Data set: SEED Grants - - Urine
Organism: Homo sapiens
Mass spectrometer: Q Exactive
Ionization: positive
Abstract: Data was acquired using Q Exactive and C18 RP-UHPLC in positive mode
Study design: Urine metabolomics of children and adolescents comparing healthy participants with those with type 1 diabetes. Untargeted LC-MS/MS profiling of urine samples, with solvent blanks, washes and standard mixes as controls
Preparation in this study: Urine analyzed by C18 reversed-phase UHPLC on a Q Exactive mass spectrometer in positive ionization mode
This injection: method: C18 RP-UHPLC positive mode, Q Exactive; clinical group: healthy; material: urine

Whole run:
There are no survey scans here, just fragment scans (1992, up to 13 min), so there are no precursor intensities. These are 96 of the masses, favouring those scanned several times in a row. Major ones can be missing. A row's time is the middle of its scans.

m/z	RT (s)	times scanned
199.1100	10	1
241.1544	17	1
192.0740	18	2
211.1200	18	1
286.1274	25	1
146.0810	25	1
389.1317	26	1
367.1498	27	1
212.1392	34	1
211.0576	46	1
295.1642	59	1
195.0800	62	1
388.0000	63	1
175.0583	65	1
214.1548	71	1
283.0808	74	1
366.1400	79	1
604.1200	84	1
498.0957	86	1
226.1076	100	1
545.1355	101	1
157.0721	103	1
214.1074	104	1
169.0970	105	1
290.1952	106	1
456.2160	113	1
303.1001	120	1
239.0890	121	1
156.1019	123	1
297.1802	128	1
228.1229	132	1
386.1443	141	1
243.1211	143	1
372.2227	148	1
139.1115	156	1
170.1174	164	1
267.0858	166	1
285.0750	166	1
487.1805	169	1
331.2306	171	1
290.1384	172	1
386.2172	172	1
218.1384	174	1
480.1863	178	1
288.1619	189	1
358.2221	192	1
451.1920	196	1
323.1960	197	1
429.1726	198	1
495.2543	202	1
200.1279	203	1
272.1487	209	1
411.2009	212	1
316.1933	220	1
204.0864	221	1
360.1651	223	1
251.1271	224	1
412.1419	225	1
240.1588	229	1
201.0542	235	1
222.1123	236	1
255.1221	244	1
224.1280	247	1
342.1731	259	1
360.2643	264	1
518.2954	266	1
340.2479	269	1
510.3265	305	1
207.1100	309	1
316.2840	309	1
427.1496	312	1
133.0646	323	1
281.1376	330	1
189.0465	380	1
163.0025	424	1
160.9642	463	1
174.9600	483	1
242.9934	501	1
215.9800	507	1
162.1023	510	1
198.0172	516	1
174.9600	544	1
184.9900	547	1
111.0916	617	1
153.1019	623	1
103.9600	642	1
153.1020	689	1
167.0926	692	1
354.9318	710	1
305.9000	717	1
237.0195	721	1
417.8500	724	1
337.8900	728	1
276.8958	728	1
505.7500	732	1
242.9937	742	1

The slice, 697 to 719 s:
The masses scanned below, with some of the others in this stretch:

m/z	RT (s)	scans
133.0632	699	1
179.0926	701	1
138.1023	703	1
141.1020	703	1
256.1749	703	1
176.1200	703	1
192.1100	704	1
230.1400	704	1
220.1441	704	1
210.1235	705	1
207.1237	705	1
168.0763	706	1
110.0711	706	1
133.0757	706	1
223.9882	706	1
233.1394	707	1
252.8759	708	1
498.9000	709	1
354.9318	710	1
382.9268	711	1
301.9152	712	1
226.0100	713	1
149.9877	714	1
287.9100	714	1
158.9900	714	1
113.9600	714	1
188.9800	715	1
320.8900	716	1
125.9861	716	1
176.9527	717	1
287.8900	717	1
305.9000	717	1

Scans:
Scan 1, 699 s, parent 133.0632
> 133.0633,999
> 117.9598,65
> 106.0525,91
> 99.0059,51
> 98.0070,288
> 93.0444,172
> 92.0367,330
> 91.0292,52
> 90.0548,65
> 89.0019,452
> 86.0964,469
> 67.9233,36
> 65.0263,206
Mass differences fit HCN to 106.0525. Small ions: 93.0444 C5H5N2+, 91.0292 C5H3N2+.

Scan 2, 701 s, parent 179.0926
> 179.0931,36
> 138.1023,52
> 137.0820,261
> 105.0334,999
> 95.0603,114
Tentative composition C8H11N4O+. Confidence 0.82.
Peak assignments:
  179.0931 = C8H11N4O+ (precursor)
  137.0820 = C6H9N4+ (C2H2O lost)
  95.0603 = C5H7N2+ (C3H4N2O lost)

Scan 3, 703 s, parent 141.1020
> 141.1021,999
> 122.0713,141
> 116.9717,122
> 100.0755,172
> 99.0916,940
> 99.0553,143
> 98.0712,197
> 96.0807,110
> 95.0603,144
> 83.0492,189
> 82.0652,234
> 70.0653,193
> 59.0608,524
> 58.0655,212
Likely formula C7H12N2O ([M+H]+, ion C7H13N2O+). Confidence 0.82.
Peak assignments:
  141.1021 = C7H13N2O+ (precursor)
  100.0755 = C5H10NO+ (C2H3N lost)
  99.0916 = C5H11N2+ (C2H2O lost)
  99.0553 = C4H7N2O+ (C3H6 lost)
  96.0807 = C6H10N+ (CH3NO lost)
  95.0603 = C5H7N2+ (C2H6O lost)
  83.0492 = C5H7O+ (C2H6N2 lost)
  82.0652 = C5H8N+ (C2H5NO lost)
  70.0653 = C4H8N+ (C3H5NO lost)
  59.0608 = C2H7N2+ (C5H6O lost)
  58.0655 = C3H8N+ (C4H5NO lost)

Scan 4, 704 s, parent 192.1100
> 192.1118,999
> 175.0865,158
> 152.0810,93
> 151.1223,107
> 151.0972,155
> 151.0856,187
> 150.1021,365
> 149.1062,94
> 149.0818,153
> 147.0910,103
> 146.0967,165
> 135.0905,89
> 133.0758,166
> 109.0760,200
Small ions: 150.1021 C8H12N3+, 149.0818 C7H9N4+, 109.0760 C6H9N2+.

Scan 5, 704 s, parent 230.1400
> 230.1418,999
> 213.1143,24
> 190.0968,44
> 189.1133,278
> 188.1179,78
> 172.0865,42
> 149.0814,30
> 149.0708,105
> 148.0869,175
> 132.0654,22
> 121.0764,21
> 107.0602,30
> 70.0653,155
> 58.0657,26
Ranked ion formulas (unconfirmed): C12H16N5+ 0.86. If C12H16N5+: fragments: 213.1143 C12H13N4+, 189.1133 C10H13N4+, 188.1179 C11H14N3+, 172.0865 C10H10N3+, 149.0814 C7H9N4+, 148.0869 C8H10N3+, 121.0764 C7H9N2+, 107.0602 C6H7N2+, 70.0653 C4H8N+, 58.0657 C3H8N+.

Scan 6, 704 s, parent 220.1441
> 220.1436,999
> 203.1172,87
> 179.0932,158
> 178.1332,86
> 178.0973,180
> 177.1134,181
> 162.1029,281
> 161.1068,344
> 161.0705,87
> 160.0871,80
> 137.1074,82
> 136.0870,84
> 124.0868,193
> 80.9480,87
Likely formula C12H17N3O ([M+H]+, ion C12H18N3O+). Confidence 0.80.
Peak assignments:
  220.1436 = C12H18N3O+ (precursor)
  203.1172 = C12H15N2O+ (NH3 lost)
  178.1332 = C10H16N3+ (C2H2O lost)
  178.0973 = C9H12N3O+ (C3H6 lost)
  162.1029 = C9H12N3+ (C3H6O lost)
  161.1068 = C10H13N2+ (C2H5NO lost)
  161.0705 = C9H9N2O+ (C3H9N lost)
  160.0871 = C9H10N3+ (C3H8O lost)
  137.1074 = C8H13N2+ (C4H5NO lost)
  136.0870 = C7H10N3+ (C5H8O lost)
  124.0868 = C6H10N3+ (C6H8O lost)

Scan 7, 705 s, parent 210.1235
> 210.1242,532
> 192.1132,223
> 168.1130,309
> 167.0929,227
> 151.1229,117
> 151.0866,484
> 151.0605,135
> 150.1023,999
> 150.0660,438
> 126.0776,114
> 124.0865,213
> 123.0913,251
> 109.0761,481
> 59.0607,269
Likely formula C10H15N3O2 ([M+H]+, ion C10H16N3O2+). Confidence 0.74.
Peak assignments:
  210.1242 = C10H16N3O2+ (precursor)
  192.1132 = C10H14N3O+ (H2O lost)
  168.1130 = C8H14N3O+ (C2H2O lost)
  151.1229 = C9H15N2+ (CHNO2 lost)
  151.0866 = C8H11N2O+ (C2H5NO lost)
  150.1023 = C8H12N3+ (C2H4O2 lost)
  150.0660 = C7H8N3O+ (C3H8O lost)
  124.0865 = C6H10N3+ (C4H6O2 lost)
  123.0913 = C7H11N2+ (C3H5NO2 lost)
  109.0761 = C6H9N2+
  59.0607 = C2H7N2+

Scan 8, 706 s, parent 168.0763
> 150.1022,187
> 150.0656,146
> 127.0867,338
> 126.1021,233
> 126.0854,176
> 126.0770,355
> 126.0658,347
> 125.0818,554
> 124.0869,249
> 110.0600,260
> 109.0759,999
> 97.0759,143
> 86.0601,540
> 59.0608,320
Likely formula C7H9N3O2 ([M+H]+, ion C7H10N3O2+). Confidence 0.82.
Peak assignments:
  150.0656 = C7H8N3O+ (H2O lost)
  126.0658 = C5H8N3O+ (C2H2O lost)
  124.0869 = C6H10N3+ (CO2 lost)
  110.0600 = C6H8NO+ (CH2N2O lost)
  109.0759 = C6H9N2+ (CHNO2 lost)
  97.0759 = C5H9N2+ (C2HNO2 lost)
  86.0601 = C4H8NO+ (C3H2N2O lost)
  59.0608 = C2H7N2+

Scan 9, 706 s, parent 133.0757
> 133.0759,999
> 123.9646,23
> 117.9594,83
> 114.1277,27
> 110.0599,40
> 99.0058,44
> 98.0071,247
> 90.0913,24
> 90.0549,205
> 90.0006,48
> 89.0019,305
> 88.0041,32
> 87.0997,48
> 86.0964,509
Tentative composition C8H9N2+. This ion alone may not settle the call.

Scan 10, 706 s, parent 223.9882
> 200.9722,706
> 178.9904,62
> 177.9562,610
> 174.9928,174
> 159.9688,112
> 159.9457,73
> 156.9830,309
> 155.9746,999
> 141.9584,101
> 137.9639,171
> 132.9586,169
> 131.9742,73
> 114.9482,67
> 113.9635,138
Likely inorganic or metal-containing ion. Confidence 0.80.

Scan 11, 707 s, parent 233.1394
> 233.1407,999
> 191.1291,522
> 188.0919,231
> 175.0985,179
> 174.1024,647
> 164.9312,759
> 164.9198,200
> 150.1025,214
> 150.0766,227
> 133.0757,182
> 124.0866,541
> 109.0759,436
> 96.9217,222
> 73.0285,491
Tentative composition C12H17N4O+. A better scan would help confirm this. Confidence 0.76.
Peak assignments:
  233.1407 = C12H17N4O+ (precursor)
  191.1291 = C10H15N4+ (C2H2O lost)
  175.0985 = C9H11N4+ (C3H6O lost)
  174.1024 = C10H12N3+ (C2H5NO lost)
  150.1025 = C8H12N3+ (C4H5NO lost)
  133.0757 = C8H9N2+
  124.0866 = C6H10N3+
  109.0759 = C6H9N2+

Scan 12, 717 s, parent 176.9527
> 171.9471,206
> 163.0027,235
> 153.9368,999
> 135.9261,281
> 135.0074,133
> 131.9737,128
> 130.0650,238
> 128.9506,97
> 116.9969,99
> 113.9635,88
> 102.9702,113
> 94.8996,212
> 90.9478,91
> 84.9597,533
Likely inorganic or metal-containing ion. Confidence 0.80.

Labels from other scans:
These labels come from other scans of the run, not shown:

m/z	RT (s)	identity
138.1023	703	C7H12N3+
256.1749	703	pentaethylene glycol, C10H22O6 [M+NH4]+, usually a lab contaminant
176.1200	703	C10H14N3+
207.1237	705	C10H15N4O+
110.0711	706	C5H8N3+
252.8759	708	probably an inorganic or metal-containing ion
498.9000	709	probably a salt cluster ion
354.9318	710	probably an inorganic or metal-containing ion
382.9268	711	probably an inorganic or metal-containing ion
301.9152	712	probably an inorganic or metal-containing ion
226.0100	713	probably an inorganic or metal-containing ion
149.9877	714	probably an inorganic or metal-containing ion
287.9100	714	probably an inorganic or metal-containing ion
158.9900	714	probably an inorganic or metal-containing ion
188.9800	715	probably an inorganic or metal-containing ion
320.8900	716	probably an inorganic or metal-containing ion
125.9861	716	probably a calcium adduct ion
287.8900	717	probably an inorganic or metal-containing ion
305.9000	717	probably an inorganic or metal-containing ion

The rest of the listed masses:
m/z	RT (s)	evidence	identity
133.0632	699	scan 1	unassigned
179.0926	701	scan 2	tentatively C8H11N4O+
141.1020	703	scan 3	probably C7H12N2O [M+H]+
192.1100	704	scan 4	unassigned
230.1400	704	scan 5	unassigned
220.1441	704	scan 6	probably C12H17N3O [M+H]+
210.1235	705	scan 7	probably C10H15N3O2 [M+H]+
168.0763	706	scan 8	probably C7H9N3O2 [M+H]+
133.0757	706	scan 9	tentatively C8H9N2+
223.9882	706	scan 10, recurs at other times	probably an inorganic or metal-containing ion (perhaps background, or a peak's tail)
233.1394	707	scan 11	tentatively C12H17N4O+
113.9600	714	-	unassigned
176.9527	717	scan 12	probably an inorganic or metal-containing ion